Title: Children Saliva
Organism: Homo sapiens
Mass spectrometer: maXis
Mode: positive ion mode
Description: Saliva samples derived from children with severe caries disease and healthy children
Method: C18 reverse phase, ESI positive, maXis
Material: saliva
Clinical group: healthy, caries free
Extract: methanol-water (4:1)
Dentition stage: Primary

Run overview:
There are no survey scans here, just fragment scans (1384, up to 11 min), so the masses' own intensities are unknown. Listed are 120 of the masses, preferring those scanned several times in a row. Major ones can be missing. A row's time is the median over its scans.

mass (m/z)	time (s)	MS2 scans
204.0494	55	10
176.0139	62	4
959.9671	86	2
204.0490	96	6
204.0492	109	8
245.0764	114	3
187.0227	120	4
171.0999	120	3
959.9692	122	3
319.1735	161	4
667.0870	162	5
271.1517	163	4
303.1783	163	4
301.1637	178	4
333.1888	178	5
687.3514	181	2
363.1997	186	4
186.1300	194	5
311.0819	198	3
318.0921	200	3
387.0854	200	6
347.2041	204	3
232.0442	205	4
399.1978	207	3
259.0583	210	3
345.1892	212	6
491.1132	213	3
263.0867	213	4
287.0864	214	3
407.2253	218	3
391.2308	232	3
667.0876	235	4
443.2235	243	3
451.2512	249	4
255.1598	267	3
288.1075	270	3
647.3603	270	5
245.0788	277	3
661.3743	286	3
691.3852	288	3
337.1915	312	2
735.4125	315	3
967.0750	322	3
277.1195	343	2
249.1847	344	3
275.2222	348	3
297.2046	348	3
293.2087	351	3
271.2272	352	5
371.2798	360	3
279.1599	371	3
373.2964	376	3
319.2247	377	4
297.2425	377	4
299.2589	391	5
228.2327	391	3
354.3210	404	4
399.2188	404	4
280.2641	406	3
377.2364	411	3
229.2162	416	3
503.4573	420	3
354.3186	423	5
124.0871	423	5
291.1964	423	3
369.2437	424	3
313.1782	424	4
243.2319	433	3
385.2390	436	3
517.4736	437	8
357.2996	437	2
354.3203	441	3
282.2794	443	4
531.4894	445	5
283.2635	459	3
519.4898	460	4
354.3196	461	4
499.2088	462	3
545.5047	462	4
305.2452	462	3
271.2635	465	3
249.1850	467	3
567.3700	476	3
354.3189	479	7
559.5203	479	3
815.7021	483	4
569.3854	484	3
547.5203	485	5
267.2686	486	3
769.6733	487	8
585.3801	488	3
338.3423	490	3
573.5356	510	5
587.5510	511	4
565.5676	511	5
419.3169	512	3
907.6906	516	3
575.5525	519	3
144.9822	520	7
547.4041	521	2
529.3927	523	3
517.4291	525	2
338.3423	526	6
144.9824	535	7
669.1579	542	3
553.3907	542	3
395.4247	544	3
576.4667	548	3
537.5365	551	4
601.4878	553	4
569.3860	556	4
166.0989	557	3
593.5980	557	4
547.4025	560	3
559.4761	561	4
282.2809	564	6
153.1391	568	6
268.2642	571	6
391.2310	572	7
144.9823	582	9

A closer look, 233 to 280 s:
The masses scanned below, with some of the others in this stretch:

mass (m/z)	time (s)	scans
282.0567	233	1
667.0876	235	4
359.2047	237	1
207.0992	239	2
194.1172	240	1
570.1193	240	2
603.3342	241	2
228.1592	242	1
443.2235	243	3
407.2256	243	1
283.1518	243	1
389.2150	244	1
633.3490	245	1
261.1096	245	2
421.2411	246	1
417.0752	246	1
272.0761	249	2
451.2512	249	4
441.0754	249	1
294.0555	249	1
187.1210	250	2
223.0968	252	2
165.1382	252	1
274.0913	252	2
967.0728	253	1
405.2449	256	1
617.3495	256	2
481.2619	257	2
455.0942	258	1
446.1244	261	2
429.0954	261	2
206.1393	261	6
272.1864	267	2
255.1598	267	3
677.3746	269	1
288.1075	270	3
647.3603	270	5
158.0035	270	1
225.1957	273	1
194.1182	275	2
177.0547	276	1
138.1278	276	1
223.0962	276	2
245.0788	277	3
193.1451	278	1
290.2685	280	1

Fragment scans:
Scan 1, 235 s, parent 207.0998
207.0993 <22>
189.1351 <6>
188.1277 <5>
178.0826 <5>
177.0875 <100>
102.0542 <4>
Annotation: Best ion formula, uncertain: C8H11N6O+. May be an in-source fragment. Confidence 0.90.
Assigned peaks:
- 177.0875: C7H9N6+ (loss of CH2O)
- 207.0993: C8H11N6O+ (precursor)

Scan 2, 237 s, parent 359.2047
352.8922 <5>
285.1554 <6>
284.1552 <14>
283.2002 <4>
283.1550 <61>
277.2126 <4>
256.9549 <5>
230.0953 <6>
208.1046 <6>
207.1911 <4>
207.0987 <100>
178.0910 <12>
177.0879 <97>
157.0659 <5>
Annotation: Composition C14H27N6O5+; not identified further. Confidence 0.97. Class: Organonitrogen compounds.
Assigned peaks:
- 207.0987: C7H15N2O5+ (loss of C7H12N4)
- 285.1554: C12H21N4O4+ (loss of C2H6N2O)

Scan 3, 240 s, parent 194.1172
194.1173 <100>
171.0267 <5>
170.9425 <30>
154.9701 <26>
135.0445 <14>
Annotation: Best ion formula, uncertain: C11H16NO2+.

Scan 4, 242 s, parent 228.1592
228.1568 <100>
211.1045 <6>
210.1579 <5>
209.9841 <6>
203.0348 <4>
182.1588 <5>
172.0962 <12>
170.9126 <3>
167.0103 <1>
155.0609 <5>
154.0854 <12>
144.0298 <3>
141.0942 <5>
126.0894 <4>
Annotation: Losses from the precursor: C4H8 to 172.0962.

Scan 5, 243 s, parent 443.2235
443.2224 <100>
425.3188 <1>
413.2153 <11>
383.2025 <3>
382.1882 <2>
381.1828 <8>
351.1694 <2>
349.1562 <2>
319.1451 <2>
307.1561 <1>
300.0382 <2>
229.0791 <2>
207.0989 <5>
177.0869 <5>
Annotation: Ion C16H32N6NaO7+, likely [M+Na]+ of C16H32N6O7; structure open. Confidence 0.81. Class: Organonitrogen compounds. This scan alone may not settle the call.
Ranked candidates for C16H32N6O7 [M+Na]+:
- COCOCN(COC)c1nc(N(COC)COC)nc(N(COC)COC)n1 (22%)
- COCN(COC)c1nc(N(COC)COC)nc(N(COC)COCCO)n1 (in silico) (10%)
- none of these (68%)
Assigned peaks:
- 381.1828: C14H26N6NaO5+ (loss of C2H6O2)
- 443.2224: C16H32N6NaO7+ (precursor)

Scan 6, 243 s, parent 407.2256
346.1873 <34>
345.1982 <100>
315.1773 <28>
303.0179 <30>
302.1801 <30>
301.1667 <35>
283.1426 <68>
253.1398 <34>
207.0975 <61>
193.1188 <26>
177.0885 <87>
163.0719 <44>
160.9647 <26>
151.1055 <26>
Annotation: Ion C15H31N6O7+, likely [M+H]+ of C15H30N6O7; structure open. This scan alone may not settle the call. Confidence 0.70.
Ranked candidates for C15H30N6O7 [M+H]+:
- COCOCN(COC)c1nc(N(CO)COC)nc(N(COC)COC)n1 (31%)
- none of these (69%)
Assigned peaks:
- 177.0885: C7H9N6+
- 253.1398: C9H21N2O6+ (loss of C6H10N4O)
- 302.1801: C12H24N5O4+ (loss of C3H7NO3)
- 315.1773: C12H23N6O4+ (loss of C3H8O3)
- 345.1982: C14H27N5O5+•

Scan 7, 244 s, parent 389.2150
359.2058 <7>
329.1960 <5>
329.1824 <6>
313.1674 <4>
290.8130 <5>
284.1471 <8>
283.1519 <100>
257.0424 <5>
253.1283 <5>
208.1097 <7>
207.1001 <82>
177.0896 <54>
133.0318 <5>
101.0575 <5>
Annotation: Ion C15H29N6O6+, likely [M+H]+ of C15H28N6O6; structure open. Confidence 0.73.
Ranked candidates for C15H28N6O6 [M+H]+:
- COCN(COC)c1nc(N(COC)COC)nc(N2COC(C)OC2)n1 (9%)
- COCN(CC=O)c1nc(N(COC)COC)nc(N(COC)COC)n1 (6%)
- none of these (85%)
Assigned peaks:
- 177.0896: C9H11N3O+•
- 253.1283: C11H17N4O3+ (loss of C4H12N2O3)
- 283.1519: C11H19N6O3+ (loss of C4H10O3)
- 329.1824: C14H25N4O5+ (loss of CH4N2O)
- 359.2058: C14H27N6O5+ (loss of CH2O)

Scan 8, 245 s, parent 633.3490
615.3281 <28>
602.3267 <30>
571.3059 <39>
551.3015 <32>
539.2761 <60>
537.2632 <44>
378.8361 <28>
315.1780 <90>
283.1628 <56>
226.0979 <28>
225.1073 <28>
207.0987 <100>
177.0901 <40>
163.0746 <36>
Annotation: Unassigned.

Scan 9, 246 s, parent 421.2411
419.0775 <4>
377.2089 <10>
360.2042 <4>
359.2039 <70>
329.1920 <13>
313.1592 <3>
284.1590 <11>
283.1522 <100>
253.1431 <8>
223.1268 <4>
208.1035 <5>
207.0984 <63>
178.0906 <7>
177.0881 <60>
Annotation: Comes out with scan 5, and together they fit one molecule, C16H32N6O7, as [M+Na]+ there and [M+H]+ here. Likely COCOCN(COC)c1nc(N(COC)COC)nc(N(COC)COC)n1 (C16H32N6O7, [M+H]+). Confidence 0.73. Class: Organonitrogen compounds.
Ranked candidates for C16H32N6O7 [M+H]+:
- COCOCN(COC)c1nc(N(COC)COC)nc(N(COC)COC)n1 (73%)
- none of these (27%)
Assigned peaks:
- 177.0881: C7H9N6+
- 329.1920: C13H25N6O4+ (loss of C3H8O3)
- 359.2039: C14H27N6O5+ (*CN(COC)c1nc(N(COC)COC)nc(N(COC)COC)n1)

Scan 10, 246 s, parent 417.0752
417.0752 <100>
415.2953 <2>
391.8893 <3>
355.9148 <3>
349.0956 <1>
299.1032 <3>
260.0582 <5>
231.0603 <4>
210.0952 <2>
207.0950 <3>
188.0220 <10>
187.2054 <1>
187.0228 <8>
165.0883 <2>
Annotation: Candidate ion formulas, none certain: C19H17N2O7S+ 0.17.

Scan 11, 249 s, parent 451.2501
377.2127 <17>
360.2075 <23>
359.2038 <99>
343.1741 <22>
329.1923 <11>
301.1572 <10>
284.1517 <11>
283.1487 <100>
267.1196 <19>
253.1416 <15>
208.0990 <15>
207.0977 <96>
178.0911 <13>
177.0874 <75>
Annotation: Best ion formula, uncertain: C17H35N6O8+. Confidence 0.57.
Ranked candidates for C17H34N6O8 [M+H]+:
- COCOCN(COC)c1nc(N(COC)COC)nc(N(COC)COCOC)n1 (17%)
- none of these (83%)
Assigned peaks:
- 267.1196: C9H19N2O7+ (loss of C8H16N4O)
- 283.1487: C10H23N2O7+ (loss of C7H12N4O)
- 343.1741: C15H25N3O6+•
- 359.2038: C14H27N6O5+ (loss of C3H8O3)
- 377.2127: C14H29N6O6+ (loss of C3H6O2)

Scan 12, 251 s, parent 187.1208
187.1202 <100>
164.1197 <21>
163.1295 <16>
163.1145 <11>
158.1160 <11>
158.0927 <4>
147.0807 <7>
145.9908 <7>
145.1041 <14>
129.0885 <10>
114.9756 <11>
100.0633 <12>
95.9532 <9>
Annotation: Composition C10H16N2Na+; not identified further. Another ion of the same compound would help confirm this.

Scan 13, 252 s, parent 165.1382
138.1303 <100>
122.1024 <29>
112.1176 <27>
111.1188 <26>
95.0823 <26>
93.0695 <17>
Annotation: Best ion formula, uncertain: C10H17N2+. This scan alone may not settle the call. Much of the strong signal is not assigned to this ion.

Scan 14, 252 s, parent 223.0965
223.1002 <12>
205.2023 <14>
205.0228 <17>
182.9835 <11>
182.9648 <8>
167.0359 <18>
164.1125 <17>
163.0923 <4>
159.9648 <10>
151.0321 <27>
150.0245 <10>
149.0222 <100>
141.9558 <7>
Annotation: Ion C12H15O4+, likely [M+H]+ of C12H14O4; structure open.

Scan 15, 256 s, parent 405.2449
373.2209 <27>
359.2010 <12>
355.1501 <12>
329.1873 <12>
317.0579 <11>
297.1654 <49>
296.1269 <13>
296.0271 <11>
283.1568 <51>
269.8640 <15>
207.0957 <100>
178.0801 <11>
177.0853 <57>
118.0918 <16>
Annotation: Ion C16H33N6O6+, likely [M+H]+ of C16H32N6O6; structure open. Confidence 0.74.
Ranked candidates for C16H32N6O6 [M+H]+:
- CCOCN(COC)c1nc(N(COC)COC)nc(N(COC)COC)n1 (46%)
- none of these (54%)
Assigned peaks:
- 359.2010: C14H27N6O5+ (loss of C2H6O)
- 373.2209: C15H29N6O5+ (loss of CH4O)

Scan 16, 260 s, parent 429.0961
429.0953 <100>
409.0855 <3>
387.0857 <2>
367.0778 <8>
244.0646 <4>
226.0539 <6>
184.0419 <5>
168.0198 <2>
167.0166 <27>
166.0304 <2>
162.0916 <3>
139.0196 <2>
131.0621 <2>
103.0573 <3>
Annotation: Candidate ion formulas, none certain: C18H19F2N2O6S+ 0.18.

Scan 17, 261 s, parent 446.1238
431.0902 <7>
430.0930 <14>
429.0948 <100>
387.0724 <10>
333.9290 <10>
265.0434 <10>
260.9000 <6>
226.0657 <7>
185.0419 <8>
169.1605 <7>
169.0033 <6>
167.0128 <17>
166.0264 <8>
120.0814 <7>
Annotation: Candidate ion formulas, none certain: C17H24N3O9S+ 0.53. If C17H24N3O9S+: assigned product ions: 430.0930 C16H20N3O9S+, 429.0948 C17H21N2O9S+, 387.0724 C16H19O9S+, 265.0434 C15H9N2OS+, 185.0419 C12H9S+, 120.0814 C8H10N+. Losses from the precursor: NH3 to 429.0948.

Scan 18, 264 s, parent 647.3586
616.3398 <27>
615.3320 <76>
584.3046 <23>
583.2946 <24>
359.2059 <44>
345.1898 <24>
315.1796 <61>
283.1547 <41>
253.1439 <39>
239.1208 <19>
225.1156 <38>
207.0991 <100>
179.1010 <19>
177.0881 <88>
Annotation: Ion C24H47N12O9+, likely [M+H]+ of C24H46N12O9; structure open. This scan alone may not settle the call. Confidence 0.86.
Ranked candidates for C24H46N12O9 [M+H]+:
- COCN(COC)c1nc(NCOCNc2nc(N(COC)COC)nc(N(COC)COC)n2)nc(N(COC)COC)n1 (45%)
- none of these (55%)
Assigned peaks:
- 207.0991: C8H11N6O+
- 583.2946: C23H39N10O8+
- 584.3046: C23H40N10O8+•
- 615.3320: C23H43N12O8+ (loss of CH4O)
- 616.3398: C23H44N12O8+•

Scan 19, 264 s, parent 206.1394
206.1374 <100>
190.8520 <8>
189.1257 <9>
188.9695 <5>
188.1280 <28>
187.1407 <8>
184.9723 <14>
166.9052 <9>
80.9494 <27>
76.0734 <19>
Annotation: [M+H]+ of C9H19NO4; best candidate, uncertain: Dexpanthenol, CC(C)(CO)C(O)C(=O)NCCCO.

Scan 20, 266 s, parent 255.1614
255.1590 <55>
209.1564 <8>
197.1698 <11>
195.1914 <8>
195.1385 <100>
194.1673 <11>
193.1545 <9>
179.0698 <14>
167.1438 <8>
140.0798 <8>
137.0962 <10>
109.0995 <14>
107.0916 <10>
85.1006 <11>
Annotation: Ion C14H23O4+, likely [M+H]+ of C14H22O4; structure open. This scan alone may not settle the call. Confidence 0.78.
Assigned peaks:
- 85.1006: C6H13+ (loss of C8H10O4)
- 137.0962: C9H13O+ (loss of C5H10O3)
- 167.1438: C11H19O+ (loss of C3H4O3)
- 195.1385: C12H19O2+ (loss of C2H4O2)
- 255.1590: C14H23O4+ (precursor)

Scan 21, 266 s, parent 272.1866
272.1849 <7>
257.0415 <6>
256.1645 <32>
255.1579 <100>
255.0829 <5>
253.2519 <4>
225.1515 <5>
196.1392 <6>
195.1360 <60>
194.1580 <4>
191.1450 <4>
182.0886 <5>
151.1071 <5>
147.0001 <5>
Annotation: Elutes with scan 20, and together they fit one molecule, C14H22O4, as [M+H]+ there and [M+NH4]+ here. So this ion is probably C14H26NO4+.
Assigned peaks:
- 255.1579: C14H23O4+ (loss of NH3)
- 272.1849: C14H26NO4+ (precursor)

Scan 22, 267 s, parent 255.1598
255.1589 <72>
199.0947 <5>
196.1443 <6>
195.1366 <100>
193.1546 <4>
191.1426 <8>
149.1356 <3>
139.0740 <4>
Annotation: Ion C14H23O4+, likely [M+H]+ of C14H22O4; structure open. This scan alone may not settle the call. Confidence 0.85.
Assigned peaks:
- 191.1426: C13H19O+ (loss of CH2O2 + H2O)
- 195.1366: C12H19O2+ (loss of C2H4O2)
- 255.1589: C14H23O4+ (precursor)

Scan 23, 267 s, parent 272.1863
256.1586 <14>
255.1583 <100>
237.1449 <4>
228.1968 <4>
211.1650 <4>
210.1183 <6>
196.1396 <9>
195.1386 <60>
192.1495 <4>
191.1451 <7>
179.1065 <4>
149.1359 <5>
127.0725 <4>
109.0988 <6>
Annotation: Appears at about the same time as scan 20, and the two masses fit one molecule, C14H22O4, as [M+H]+ there and [M+NH4]+ here. That would make the ion C14H26NO4+.
Assigned peaks:
- 179.1065: C11H15O2+
- 195.1386: C12H19O2+ (loss of C2H7NO2)
- 228.1968: C13H26NO2+ (loss of CO2)
- 255.1583: C14H23O4+ (loss of NH3)

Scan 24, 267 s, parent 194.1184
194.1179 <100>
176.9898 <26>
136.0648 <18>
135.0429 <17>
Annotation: Best ion formula, uncertain: C11H16NO2+.

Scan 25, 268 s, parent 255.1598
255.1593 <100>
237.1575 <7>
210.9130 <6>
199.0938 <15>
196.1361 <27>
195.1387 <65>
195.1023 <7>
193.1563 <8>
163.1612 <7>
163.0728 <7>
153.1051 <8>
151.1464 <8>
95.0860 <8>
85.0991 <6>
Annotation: Best ion formula, uncertain: C14H23O4+. This scan alone may not settle the call.

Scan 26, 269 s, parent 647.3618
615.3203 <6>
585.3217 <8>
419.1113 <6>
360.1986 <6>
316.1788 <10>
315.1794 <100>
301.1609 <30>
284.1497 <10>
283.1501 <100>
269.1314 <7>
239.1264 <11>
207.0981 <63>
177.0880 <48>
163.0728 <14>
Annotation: [M+H]+ of C24H46N12O9; best candidate, uncertain: COCN(COC)c1nc(NCOCNc2nc(N(COC)COC)nc(N(COC)COC)n2)nc(N(COC)COC)n1. Confidence 0.55.
Ranked candidates for C24H46N12O9 [M+H]+:
- COCN(COC)c1nc(NCOCNc2nc(N(COC)COC)nc(N(COC)COC)n2)nc(N(COC)COC)n1 (55%)
- none of these (45%)
Assigned peaks:
- 163.0728: C6H7N6+
- 585.3217: C22H41N12O7+ (loss of C2H6O2)

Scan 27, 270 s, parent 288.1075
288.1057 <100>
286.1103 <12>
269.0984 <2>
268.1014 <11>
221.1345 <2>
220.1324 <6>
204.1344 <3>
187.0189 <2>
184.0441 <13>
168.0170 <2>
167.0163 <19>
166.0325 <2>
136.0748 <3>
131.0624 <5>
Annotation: Losses from the precursor: HF to 268.1014.

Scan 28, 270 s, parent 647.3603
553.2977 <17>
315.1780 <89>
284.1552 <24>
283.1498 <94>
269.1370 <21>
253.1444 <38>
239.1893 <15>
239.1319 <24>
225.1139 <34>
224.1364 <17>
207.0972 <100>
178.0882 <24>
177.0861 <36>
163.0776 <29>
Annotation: [M+H]+ of C24H46N12O9; best candidate, uncertain: COCN(COC)c1nc(NCOCNc2nc(N(COC)COC)nc(N(COC)COC)n2)nc(N(COC)COC)n1. This scan alone may not settle the call. Confidence 0.52.
Ranked candidates for C24H46N12O9 [M+H]+:
- COCN(COC)c1nc(NCOCNc2nc(N(COC)COC)nc(N(COC)COC)n2)nc(N(COC)COC)n1 (52%)
- none of these (48%)
Assigned peaks:
- 177.0861: C6H13N2O4+
- 207.0972: C7H15N2O5+
- 225.1139: C13H13N4+
- 553.2977: C21H37N12O6+

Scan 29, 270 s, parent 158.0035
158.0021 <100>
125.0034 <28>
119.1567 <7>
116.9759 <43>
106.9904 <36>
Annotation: Reads as inorganic or metal-containing ion. This scan alone may not settle the call. Confidence 0.51.

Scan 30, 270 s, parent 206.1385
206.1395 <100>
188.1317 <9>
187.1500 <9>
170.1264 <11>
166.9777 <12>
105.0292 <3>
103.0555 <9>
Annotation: Best ion formula, uncertain: C9H20NO4+. This scan alone may not settle the call.

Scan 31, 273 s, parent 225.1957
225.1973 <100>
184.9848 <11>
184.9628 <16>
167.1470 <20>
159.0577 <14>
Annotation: Best ion formula, uncertain: C13H25N2O+. This scan alone may not settle the call.

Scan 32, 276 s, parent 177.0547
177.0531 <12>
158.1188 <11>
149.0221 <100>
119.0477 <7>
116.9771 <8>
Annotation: Best ion formula, uncertain: C10H9O3+. May be an in-source fragment. Confidence 0.80.
Assigned peaks:
- 149.0221: C8H5O3+ (loss of C2H4)
- 177.0531: C10H9O3+ (precursor)

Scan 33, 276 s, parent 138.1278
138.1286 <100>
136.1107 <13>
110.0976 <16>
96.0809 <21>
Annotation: Composition C9H16N+; not identified further. This scan alone may not settle the call.

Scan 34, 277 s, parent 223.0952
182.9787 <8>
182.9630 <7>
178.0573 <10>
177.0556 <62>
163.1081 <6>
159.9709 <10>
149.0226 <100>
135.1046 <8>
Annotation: Likely Diethyl phthalate, CCOC(=O)c1ccccc1C(=O)OCC (C12H14O4, [M+H]+). Confidence 0.78. Class: Benzene and substituted derivatives.
Ranked candidates for C12H14O4 [M+H]+:
- Diethyl phthalate, CCOC(=O)c1ccccc1C(=O)OCC (78%)
- 3,3-diethoxy-2-benzofuran-1-one, CCOC1(OCC)OC(=O)c2ccccc21 (7%)
- none of these (15%)
Assigned peaks:
- 149.0226: C8H5O3+ (loss of C4H10O)
- 177.0556: C10H9O3+ (loss of C2H6O)

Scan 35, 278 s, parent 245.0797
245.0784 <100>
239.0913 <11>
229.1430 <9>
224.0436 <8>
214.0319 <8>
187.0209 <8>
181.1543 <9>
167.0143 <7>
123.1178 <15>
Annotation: Comes out with scan 34, and the two masses fit one molecule, C12H14O4, as [M+H]+ there and [M+Na]+ here. The ion is then C12H14NaO4+.

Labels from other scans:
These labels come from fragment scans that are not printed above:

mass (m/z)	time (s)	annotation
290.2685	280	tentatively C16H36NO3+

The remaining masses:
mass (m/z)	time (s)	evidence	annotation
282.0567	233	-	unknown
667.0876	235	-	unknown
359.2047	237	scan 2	C14H27N6O5+
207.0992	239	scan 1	tentatively C8H11N6O+
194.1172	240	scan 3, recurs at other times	tentatively C11H16NO2+ (perhaps background, or a peak's tail)
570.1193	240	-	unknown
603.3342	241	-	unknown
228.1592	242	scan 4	unknown
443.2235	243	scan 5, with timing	probably [M+Na]+ of the molecule that gives 421.2411 (likely COCOCN(COC)c1nc(N(COC)COC)nc(N(COC)COC)n1), usually a lab contaminant
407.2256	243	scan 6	probably C15H30N6O7 [M+H]+
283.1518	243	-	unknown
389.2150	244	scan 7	probably C15H28N6O6 [M+H]+
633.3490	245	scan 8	unknown
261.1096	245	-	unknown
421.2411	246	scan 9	likely COCOCN(COC)c1nc(N(COC)COC)nc(N(COC)COC)n1, C16H32N6O7 [M+H]+, usually a lab contaminant
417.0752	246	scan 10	unknown
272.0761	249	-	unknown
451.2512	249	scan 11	tentatively C17H35N6O8+
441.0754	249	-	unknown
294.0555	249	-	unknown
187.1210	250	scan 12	probably C10H16N2Na+
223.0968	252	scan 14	probably C12H14O4 [M+H]+
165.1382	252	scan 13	tentatively C10H17N2+ (the spectrum may be mixed)
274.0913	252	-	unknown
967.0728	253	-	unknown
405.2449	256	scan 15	probably C16H32N6O6 [M+H]+
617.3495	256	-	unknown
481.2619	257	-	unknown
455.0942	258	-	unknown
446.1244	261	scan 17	unknown
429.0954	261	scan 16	unknown
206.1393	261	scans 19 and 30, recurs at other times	tentatively Dexpanthenol, C9H19NO4 [M+H]+ (perhaps background, or a peak's tail)
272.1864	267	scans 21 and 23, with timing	probably [M+NH4]+ of the molecule that gives 255.1598 (C14H22O4)
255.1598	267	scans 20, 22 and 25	probably C14H22O4 [M+H]+
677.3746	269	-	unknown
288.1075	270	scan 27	unknown
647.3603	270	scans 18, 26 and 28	tentatively COCN(COC)c1nc(NCOCNc2nc(N(COC)COC)nc(N(COC)COC)n2)nc(N(COC)COC)n1, C24H46N12O9 [M+H]+, usually a lab contaminant
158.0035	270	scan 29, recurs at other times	probably an inorganic or metal-containing ion (perhaps background, or a peak's tail)
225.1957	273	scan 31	tentatively C13H25N2O+
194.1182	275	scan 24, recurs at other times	tentatively C11H16NO2+ (perhaps background, or a peak's tail)
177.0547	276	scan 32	tentatively C10H9O3+
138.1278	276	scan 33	probably C9H16N+
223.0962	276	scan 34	likely Diethyl phthalate, C12H14O4 [M+H]+, usually a lab contaminant
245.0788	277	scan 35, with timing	probably [M+Na]+ of the molecule that gives 223.0962 (likely Diethyl phthalate), usually a lab contaminant
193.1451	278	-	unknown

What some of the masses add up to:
- At 246 s, 2 masses probably come from one molecule, likely COCOCN(COC)c1nc(N(COC)COC)nc(N(COC)COC)n1 (C16H32N6O7), usually a lab contaminant: 421.2411 [M+H]+ and 443.2235 [M+Na]+.
- At 267 s, 2 masses probably come from one molecule, C14H22O4: 255.1598 [M+H]+ and 272.1864 [M+NH4]+.
- At 276 s, 2 masses probably come from one molecule, likely Diethyl phthalate (C12H14O4), usually a lab contaminant: 223.0962 [M+H]+ and 245.0788 [M+Na]+.